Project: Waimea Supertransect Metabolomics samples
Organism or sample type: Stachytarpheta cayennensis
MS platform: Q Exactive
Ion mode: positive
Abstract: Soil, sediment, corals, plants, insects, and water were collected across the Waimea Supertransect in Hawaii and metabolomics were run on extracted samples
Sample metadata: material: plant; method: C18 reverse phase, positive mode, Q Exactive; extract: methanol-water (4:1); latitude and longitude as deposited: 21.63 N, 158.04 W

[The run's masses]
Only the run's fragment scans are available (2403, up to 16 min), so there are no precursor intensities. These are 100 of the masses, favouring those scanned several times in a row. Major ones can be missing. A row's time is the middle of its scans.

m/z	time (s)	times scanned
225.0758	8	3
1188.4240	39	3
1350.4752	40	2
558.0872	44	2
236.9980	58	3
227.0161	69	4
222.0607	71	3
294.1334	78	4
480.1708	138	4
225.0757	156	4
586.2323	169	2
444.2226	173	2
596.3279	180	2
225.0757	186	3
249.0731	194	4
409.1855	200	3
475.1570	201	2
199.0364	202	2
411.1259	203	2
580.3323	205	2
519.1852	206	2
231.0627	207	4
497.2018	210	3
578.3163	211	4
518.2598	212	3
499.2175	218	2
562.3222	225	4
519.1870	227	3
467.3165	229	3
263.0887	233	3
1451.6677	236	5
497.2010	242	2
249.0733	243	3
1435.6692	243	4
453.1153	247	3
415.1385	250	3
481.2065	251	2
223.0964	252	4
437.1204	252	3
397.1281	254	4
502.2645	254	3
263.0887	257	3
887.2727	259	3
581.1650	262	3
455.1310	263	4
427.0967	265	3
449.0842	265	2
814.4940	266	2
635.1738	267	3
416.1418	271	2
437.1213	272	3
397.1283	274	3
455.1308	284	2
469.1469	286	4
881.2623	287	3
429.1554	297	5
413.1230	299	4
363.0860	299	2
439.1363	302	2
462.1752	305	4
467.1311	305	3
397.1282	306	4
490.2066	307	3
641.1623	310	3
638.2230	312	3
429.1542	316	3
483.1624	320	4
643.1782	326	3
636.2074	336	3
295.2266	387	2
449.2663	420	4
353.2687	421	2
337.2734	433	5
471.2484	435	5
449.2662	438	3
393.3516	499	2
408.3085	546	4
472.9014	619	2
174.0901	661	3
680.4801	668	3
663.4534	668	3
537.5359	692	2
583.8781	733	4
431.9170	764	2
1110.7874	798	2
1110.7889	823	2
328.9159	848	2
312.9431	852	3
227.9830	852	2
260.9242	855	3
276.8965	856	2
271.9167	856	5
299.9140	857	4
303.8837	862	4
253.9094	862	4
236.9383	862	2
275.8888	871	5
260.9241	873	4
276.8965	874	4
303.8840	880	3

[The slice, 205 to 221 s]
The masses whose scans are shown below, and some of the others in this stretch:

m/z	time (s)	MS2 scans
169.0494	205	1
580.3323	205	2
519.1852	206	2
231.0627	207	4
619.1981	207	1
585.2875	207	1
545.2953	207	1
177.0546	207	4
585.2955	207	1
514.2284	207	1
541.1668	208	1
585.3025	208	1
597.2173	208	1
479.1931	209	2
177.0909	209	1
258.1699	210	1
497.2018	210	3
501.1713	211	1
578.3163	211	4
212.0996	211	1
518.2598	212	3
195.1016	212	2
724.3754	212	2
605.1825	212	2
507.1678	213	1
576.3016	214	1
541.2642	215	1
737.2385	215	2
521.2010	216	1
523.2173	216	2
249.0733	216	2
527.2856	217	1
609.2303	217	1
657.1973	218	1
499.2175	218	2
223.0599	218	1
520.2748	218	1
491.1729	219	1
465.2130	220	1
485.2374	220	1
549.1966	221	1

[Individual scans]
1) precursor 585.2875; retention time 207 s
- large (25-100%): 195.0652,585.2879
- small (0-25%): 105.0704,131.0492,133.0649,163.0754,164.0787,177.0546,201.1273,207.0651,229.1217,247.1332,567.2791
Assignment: Likely formula C27H46O12 ([M+Na]+, ion C27H46NaO12+). Another ion of the same compound would help confirm this. Estimated probability 0.92.
Fragment ions:
585.2879 C27H46NaO12+ precursor
247.1332 C15H19O3+
195.0652 C10H11O4+
177.0546 C10H9O3+
163.0754 C10H11O2+
133.0649 C9H9O+
131.0492 C9H7O+

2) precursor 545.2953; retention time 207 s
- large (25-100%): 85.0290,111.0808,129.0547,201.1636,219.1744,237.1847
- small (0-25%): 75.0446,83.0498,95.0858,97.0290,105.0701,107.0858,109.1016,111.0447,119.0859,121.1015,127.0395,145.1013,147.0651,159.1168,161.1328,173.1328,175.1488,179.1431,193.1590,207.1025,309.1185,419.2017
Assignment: Ion formula probably C27H45O11+. Estimated probability 0.78.
Fragment ions:
309.1185 C12H21O9+
237.1847 C15H25O2+
219.1744 C15H23O+
201.1636 C15H21+
179.1431 C12H19O+
175.1488 C13H19+
173.1328 C13H17+
161.1328 C12H17+
159.1168 C12H15+
147.0651 C6H11O4+
145.1013 C11H13+
129.0547 C6H9O3+
127.0395 C6H7O3+
121.1015 C9H13+
119.0859 C9H11+
111.0808 C7H11O+
111.0447 C6H7O2+
109.1016 C8H13+
107.0858 C8H11+
105.0701 C8H9+
97.0290 C5H5O2+
95.0858 C7H11+
85.0290 C4H5O2+
83.0498 C5H7O+
75.0446 C3H7O2+

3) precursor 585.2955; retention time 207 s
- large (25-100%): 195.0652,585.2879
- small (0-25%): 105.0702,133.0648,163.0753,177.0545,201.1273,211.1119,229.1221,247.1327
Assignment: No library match. Candidate ion formulas, none certain: C35H41N2O6+, score 0.45.

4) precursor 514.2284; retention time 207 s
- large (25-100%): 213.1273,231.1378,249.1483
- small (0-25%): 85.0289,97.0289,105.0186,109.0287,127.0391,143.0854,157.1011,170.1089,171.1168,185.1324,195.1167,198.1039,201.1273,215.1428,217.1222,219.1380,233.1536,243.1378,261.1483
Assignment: Likely formula C24H32O11 ([M+NH4]+, ion C24H36NO11+). Estimated probability 0.98.
Fragment ions:
261.1483 C16H21O3+
249.1483 C15H21O3+
231.1378 C15H19O2+
215.1428 C15H19O+
213.1273 C15H17O+
201.1273 C14H17O+
198.1039 C14H14O+•
185.1324 C14H17+
157.1011 C12H13+
127.0391 C6H7O3+
85.0289 C4H5O2+

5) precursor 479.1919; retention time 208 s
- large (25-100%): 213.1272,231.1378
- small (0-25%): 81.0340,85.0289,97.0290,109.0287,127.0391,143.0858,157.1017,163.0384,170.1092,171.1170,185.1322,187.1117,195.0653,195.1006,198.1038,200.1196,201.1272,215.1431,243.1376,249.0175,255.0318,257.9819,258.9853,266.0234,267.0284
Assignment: Ion formula C24H31O10+; adduct and structure open. Estimated probability 0.91.
Fragment ions:
243.1376 C16H19O2+
231.1378 C15H19O2+
215.1431 C15H19O+
213.1272 C15H17O+
201.1272 C14H17O+
198.1038 C14H14O+•
195.0653 C10H11O4+
187.1117 C13H15O+
185.1322 C14H17+
163.0384 C9H7O3+
157.1017 C12H13+
143.0858 C11H11+
127.0391 C6H7O3+
109.0287 C6H5O2+
85.0289 C4H5O2+

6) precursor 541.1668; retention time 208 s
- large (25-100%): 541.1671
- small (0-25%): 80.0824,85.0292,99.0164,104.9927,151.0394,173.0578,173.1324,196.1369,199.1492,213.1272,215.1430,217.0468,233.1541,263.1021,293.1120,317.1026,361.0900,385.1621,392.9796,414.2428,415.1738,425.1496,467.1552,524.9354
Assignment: Comes out with scan 4, and together they fit one molecule, C24H32O11, as [M+NH4]+ there and [M+2Na-H]+ here. From this scan alone: Ion formula probably C26H30NaO11+. A better scan would help confirm this. Estimated probability 0.72.
Fragment ions:
541.1671 C26H30NaO11+ precursor
467.1552 C22H27O11+ loss of C4H3Na
385.1621 C20H26NaO6+
361.0900 C16H18NaO8+
317.1026 C17H17O6+
233.1541 C15H21O2+
217.0468 C10H10NaO4+
215.1430 C15H19O+
213.1272 C15H17O+
199.1492 C15H19+
173.1324 C13H17+
173.0578 C9H10NaO2+
151.0394 C8H7O3+
85.0292 C4H5O2+

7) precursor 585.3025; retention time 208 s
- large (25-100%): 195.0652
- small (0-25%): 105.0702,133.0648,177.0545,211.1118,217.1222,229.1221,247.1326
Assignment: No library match. Candidate ion formulas, none certain: C26H50O12P+, score 0.67; C31H46NaO9+, score 0.21. Top candidate: [M+H]+ of C26H49O12P. Assuming C26H50O12P+: assigned ions: 247.1326 C15H19O3+, 195.0652 C10H11O4+, 177.0545 C10H9O3+, 133.0648 C9H9O+.

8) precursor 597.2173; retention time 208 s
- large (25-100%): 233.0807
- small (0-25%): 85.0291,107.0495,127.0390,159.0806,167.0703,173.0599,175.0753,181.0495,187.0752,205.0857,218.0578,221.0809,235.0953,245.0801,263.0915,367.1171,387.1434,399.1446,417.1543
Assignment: [M+H]+ of C28H36O14; a weak lead is COc1cc(C(=O)C2COC(c3cc(OC)c(OC4OC(CO)C(O)C(O)C4O)c(OC)c3)C2CO)cc(OC)c1O or something close to it. Estimated probability 0.51.
Fragment ions:
417.1543 C22H25O8+
263.0915 C14H15O5+
233.0807 C13H13O4+
181.0495 C9H9O4+
167.0703 C9H11O3+
127.0390 C6H7O3+
107.0495 C7H7O+

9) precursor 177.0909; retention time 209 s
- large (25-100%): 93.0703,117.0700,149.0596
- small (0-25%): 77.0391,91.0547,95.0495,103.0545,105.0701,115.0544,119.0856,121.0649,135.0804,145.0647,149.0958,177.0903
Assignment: Ion formula C11H13O2+; adduct and structure open. Estimated probability 1.00.
Fragment ions:
177.0903 C11H13O2+ precursor
149.0958 C10H13O+ loss of CO
149.0596 C9H9O2+ loss of C2H4
145.0647 C10H9O+ loss of CH4O
135.0804 C9H11O+ loss of C2H2O
121.0649 C8H9O+ loss of C3H4O
119.0856 C9H11+ loss of C2H2O2
117.0700 C9H9+ loss of C2H4O2
115.0544 C9H7+ loss of C2H6O2
105.0701 C8H9+ loss of C3H4O2
95.0495 C6H7O+ loss of C5H6O
93.0703 C7H9+ loss of C4H4O2
91.0547 C7H7+ loss of C4H6O2

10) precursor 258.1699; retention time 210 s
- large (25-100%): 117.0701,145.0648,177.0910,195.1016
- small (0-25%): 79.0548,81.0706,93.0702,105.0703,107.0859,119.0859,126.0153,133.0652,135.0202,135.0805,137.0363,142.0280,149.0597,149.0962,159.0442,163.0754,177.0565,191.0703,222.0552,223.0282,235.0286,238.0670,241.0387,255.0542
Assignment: Likely formula C13H20O4 ([M+NH4]+, ion C13H24NO4+). Estimated probability 0.92.
Fragment ions:
195.1016 C11H15O3+
177.0910 C11H13O2+
149.0962 C10H13O+
145.0648 C10H9O+
135.0805 C9H11O+
119.0859 C9H11+
117.0701 C9H9+
107.0859 C8H11+
105.0703 C8H9+
93.0702 C7H9+
81.0706 C6H9+

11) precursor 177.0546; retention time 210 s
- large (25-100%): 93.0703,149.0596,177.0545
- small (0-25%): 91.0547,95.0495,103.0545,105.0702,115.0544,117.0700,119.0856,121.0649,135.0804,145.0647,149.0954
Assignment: Ion formula C10H9O3+; adduct and structure open. Estimated probability 1.00.
Fragment ions:
177.0545 C10H9O3+ precursor
149.0596 C9H9O2+ loss of CO
121.0649 C8H9O+ loss of C2O2
105.0702 C8H9+ loss of C2O3
95.0495 C6H7O+ loss of C4H2O2
93.0703 C7H9+ loss of C3O3
91.0547 C7H7+ loss of C3H2O3

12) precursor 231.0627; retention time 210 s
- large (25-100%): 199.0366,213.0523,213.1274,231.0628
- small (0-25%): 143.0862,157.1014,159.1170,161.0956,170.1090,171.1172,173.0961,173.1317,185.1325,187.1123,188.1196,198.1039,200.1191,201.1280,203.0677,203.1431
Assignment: Likely formula C11H12O4 ([M+Na]+, ion C11H12NaO4+). Estimated probability 0.85.
Fragment ions:
231.0628 C11H12NaO4+ precursor
213.0523 C11H10NaO3+ loss of H2O
203.0677 C10H12NaO3+ loss of CO
199.0366 C10H8NaO3+ loss of CH4O

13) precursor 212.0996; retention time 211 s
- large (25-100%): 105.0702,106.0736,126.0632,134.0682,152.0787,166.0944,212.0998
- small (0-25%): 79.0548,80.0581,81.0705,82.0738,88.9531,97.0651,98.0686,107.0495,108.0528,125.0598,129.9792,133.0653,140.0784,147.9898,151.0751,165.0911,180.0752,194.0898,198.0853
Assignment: Ion formula C11H15O4+; adduct and structure open. The selected precursor is its M+1 isotope peak.

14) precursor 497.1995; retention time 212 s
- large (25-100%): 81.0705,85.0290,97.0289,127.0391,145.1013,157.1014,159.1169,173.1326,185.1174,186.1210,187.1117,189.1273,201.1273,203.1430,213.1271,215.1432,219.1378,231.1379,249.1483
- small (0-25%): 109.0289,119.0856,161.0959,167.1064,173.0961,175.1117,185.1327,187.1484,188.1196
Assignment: Appears at about the same time as scan 4, and together they fit one molecule, C24H32O11, as [M+NH4]+ there and [M+H]+ here. The ion is then C24H33O11+.
Fragment ions:
249.1483 C15H21O3+
231.1379 C15H19O2+
219.1378 C14H19O2+
215.1432 C15H19O+
213.1271 C15H17O+
203.1430 C14H19O+
201.1273 C14H17O+
189.1273 C13H17O+
188.1196 C13H16O+•
187.1484 C14H19+
187.1117 C13H15O+
185.1327 C14H17+
185.1174 C10H17O3+
175.1117 C12H15O+
173.1326 C13H17+
173.0961 C12H13O+
167.1064 C10H15O2+
161.0959 C11H13O+
159.1169 C12H15+
157.1014 C12H13+
145.1013 C11H13+
127.0391 C6H7O3+
119.0856 C9H11+
109.0289 C6H5O2+
97.0289 C5H5O2+
85.0290 C4H5O2+
81.0705 C6H9+

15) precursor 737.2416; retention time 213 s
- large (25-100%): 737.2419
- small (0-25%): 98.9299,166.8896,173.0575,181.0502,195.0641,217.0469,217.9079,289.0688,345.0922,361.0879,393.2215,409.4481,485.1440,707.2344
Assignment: Likely formula C36H42O15 ([M+Na]+, ion C36H42NaO15+). Estimated probability 0.74.
Fragment ions:
737.2419 C36H42NaO15+ precursor
707.2344 C35H40NaO14+ loss of CH2O
393.2215 C29H29O+
345.0922 C25H13O2+
289.0688 C13H14NaO6+
217.0469 C10H10NaO4+
181.0502 C9H9O4+
173.0575 C9H10NaO2+

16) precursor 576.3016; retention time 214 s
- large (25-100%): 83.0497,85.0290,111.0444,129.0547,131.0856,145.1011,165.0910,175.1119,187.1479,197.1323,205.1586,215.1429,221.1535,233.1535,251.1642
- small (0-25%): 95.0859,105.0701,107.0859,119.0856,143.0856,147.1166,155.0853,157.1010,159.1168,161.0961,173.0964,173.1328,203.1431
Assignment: Likely formula C27H42O12 ([M+NH4]+, ion C27H46NO12+). Estimated probability 0.98.
Fragment ions:
251.1642 C15H23O3+
233.1535 C15H21O2+
221.1535 C14H21O2+
215.1429 C15H19O+
205.1586 C14H21O+
203.1431 C14H19O+
197.1323 C15H17+
187.1479 C14H19+
175.1119 C12H15O+
173.1328 C13H17+
173.0964 C12H13O+
165.0910 C10H13O2+
161.0961 C11H13O+
159.1168 C12H15+
157.1010 C12H13+
155.0853 C12H11+
147.1166 C11H15+
145.1011 C11H13+
143.0856 C11H11+
131.0856 C10H11+
129.0547 C6H9O3+
119.0856 C9H11+
111.0444 C6H7O2+
107.0859 C8H11+
105.0701 C8H9+
95.0859 C7H11+
85.0290 C4H5O2+
83.0497 C5H7O+

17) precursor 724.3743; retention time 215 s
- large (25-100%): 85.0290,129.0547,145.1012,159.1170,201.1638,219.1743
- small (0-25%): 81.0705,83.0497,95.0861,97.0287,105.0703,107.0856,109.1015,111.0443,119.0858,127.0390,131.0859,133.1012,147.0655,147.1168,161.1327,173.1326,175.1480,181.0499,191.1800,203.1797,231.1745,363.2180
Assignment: Likely formula C33H54O16 ([M+NH4]+, ion C33H58NO16+). Estimated probability 0.96.
Chance of each structure for C33H54O16 [M+NH4]+:
0.14 CC(C=CC1=C(C)CC(OC2OC(CO)C(O)C(O)C2O)CC1(C)C)=CCOC1OC(COC2OC(C)C(O)C(O)C2O)C(O)C(O)C1O
0.86 none of these
Fragment ions:
363.2180 C21H31O5+
231.1745 C16H23O+
219.1743 C15H23O+
203.1797 C15H23+
201.1638 C15H21+
191.1800 C14H23+
181.0499 C9H9O4+
175.1480 C13H19+
173.1326 C13H17+
161.1327 C12H17+
159.1170 C12H15+
147.1168 C11H15+
147.0655 C6H11O4+
145.1012 C11H13+
133.1012 C10H13+
131.0859 C10H11+
129.0547 C6H9O3+
127.0390 C6H7O3+
119.0858 C9H11+
111.0443 C6H7O2+
109.1015 C8H13+
107.0856 C8H11+
105.0703 C8H9+
97.0287 C5H5O2+
95.0861 C7H11+
85.0290 C4H5O2+
83.0497 C5H7O+
81.0705 C6H9+

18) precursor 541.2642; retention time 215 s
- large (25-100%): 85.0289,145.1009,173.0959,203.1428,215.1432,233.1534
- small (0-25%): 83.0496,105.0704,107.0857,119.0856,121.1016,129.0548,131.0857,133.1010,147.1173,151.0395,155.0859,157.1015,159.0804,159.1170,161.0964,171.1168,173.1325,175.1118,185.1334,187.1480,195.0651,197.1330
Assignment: Comes out with scan 16, and the two masses fit one molecule, C27H42O12, as [M+NH4]+ there and [M+H-H2O]+ here. The ion is then C27H41O11+.
Fragment ions:
233.1534 C15H21O2+
215.1432 C15H19O+
203.1428 C14H19O+
197.1330 C15H17+
195.0651 C10H11O4+
187.1480 C14H19+
185.1334 C14H17+
175.1118 C12H15O+
173.1325 C13H17+
173.0959 C12H13O+
171.1168 C13H15+
161.0964 C11H13O+
159.1170 C12H15+
159.0804 C11H11O+
157.1015 C12H13+
155.0859 C12H11+
151.0395 C8H7O3+
147.1173 C11H15+
145.1009 C11H13+
133.1010 C10H13+
131.0857 C10H11+
129.0548 C6H9O3+
121.1016 C9H13+
119.0856 C9H11+
107.0857 C8H11+
105.0704 C8H9+
85.0289 C4H5O2+
83.0496 C5H7O+

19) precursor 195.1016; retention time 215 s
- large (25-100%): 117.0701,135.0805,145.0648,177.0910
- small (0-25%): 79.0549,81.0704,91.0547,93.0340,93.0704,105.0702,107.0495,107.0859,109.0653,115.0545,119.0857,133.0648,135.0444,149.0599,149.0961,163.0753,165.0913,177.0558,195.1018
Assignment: Ion formula C11H15O3+; adduct and structure open. Estimated probability 1.00.
Fragment ions:
195.1018 C11H15O3+ precursor
177.0910 C11H13O2+ loss of H2O
163.0753 C10H11O2+ loss of CH4O
149.0961 C10H13O+ loss of CH2O2
145.0648 C10H9O+
135.0805 C9H11O+ loss of C2H4O2
133.0648 C9H9O+ loss of C2H6O2
119.0857 C9H11+ loss of C2H4O3
117.0701 C9H9+ loss of C2H6O3
115.0545 C9H7+
107.0859 C8H11+ loss of C3H4O3
105.0702 C8H9+ loss of C3H6O3
93.0704 C7H9+
91.0547 C7H7+
81.0704 C6H9+
79.0549 C6H7+

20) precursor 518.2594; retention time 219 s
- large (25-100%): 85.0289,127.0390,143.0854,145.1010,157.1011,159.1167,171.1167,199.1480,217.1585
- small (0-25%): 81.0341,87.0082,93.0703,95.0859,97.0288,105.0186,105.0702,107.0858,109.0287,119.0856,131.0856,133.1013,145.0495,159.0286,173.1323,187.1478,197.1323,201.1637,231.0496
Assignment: Likely formula C24H36O11 ([M+NH4]+, ion C24H40NO11+). Estimated probability 0.97.
Fragment ions:
231.0496 C9H11O7+
217.1585 C15H21O+
201.1637 C15H21+
199.1480 C15H19+
197.1323 C15H17+
187.1478 C14H19+
173.1323 C13H17+
171.1167 C13H15+
159.1167 C12H15+
159.0286 C6H7O5+
157.1011 C12H13+
145.1010 C11H13+
145.0495 C6H9O4+
143.0854 C11H11+
133.1013 C10H13+
131.0856 C10H11+
127.0390 C6H7O3+
119.0856 C9H11+
109.0287 C6H5O2+
107.0858 C8H11+
105.0702 C8H9+
105.0186 C3H5O4+
97.0288 C5H5O2+
95.0859 C7H11+
93.0703 C7H9+
87.0082 C3H3O3+
85.0289 C4H5O2+
81.0341 C5H5O+

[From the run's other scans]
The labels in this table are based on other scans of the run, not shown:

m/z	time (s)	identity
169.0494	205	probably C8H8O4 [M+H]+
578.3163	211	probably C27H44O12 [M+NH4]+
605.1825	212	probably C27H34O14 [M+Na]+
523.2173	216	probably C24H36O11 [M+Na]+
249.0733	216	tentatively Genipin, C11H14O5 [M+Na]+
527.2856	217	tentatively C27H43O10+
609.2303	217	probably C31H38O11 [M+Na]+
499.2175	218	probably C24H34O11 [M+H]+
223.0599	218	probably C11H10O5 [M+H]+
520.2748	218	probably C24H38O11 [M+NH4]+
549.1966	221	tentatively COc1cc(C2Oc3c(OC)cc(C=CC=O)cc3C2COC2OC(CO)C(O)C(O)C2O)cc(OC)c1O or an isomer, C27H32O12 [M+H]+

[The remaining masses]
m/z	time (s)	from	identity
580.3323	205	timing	probably [M+NH4]+ of the molecule that gives 585.2875 (C27H46O12)
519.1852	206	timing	probably [M+Na]+ of the molecule that gives 514.2284 (C24H32O11)
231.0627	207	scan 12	probably C11H12O4 [M+Na]+
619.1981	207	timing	probably [M+Na]+ of the molecule that gives 597.2173 (C28H36O14)
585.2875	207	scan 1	probably C27H46O12 [M+Na]+
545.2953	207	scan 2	tentatively C27H45O11+
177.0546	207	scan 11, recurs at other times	C10H9O3+ (perhaps background, or a peak's tail)
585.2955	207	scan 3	unassigned
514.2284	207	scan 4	probably C24H32O11 [M+NH4]+
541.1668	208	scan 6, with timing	tentatively C26H30NaO11+, though it may just be [M+2Na-H]+ of the molecule that gives 514.2284 (C24H32O11)
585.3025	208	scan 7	unassigned
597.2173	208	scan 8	tentatively COc1cc(C(=O)C2COC(c3cc(OC)c(OC4OC(CO)C(O)C(O)C4O)c(OC)c3)C2CO)cc(OC)c1O or an isomer, C28H36O14 [M+H]+
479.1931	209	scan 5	C24H31O10+
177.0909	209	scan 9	C11H13O2+
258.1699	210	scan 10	probably C13H20O4 [M+NH4]+
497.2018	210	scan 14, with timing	probably [M+H]+ of the molecule that gives 514.2284 (C24H32O11)
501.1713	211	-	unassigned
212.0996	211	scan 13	perhaps an isotope peak of C11H15O4+
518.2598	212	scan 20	probably C24H36O11 [M+NH4]+
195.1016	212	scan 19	C11H15O3+
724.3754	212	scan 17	probably C33H54O16 [M+NH4]+
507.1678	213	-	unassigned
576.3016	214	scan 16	probably C27H42O12 [M+NH4]+
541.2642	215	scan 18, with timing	probably [M+H-H2O]+ of the molecule that gives 576.3016 (C27H42O12)
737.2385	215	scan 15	probably C36H42O15 [M+Na]+
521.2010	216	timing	probably [M+Na]+ of the molecule that gives 499.2175 (C24H34O11)
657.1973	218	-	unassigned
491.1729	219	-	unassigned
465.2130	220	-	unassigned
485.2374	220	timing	probably [M+H-H2O]+ of the molecule that gives 520.2748 (C24H38O11)

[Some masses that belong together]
- At 207 s, 2 masses probably come from one molecule, C27H46O12: 585.2875 [M+Na]+ and 580.3323 [M+NH4]+.
- At 207 s, 3 masses probably come from one molecule, C24H32O11: 514.2284 [M+NH4]+, 497.2018 [M+H]+ and 519.1852 [M+Na]+.
- At 208 s, 2 masses probably come from one molecule, tentatively COc1cc(C(=O)C2COC(c3cc(OC)c(OC4OC(CO)C(O)C(O)C4O)c(OC)c3)C2CO)cc(OC)c1O or an isomer (C28H36O14): 597.2173 [M+H]+ and 619.1981 [M+Na]+.
- At 214 s, 2 masses probably come from one molecule, C27H42O12: 576.3016 [M+NH4]+ and 541.2642 [M+H-H2O]+.
- At 218 s, 2 masses probably come from one molecule, C24H34O11: 499.2175 [M+H]+ and 521.2010 [M+Na]+.
- At 218 s, 2 masses probably come from one molecule, C24H38O11: 520.2748 [M+NH4]+ and 485.2374 [M+H-H2O]+.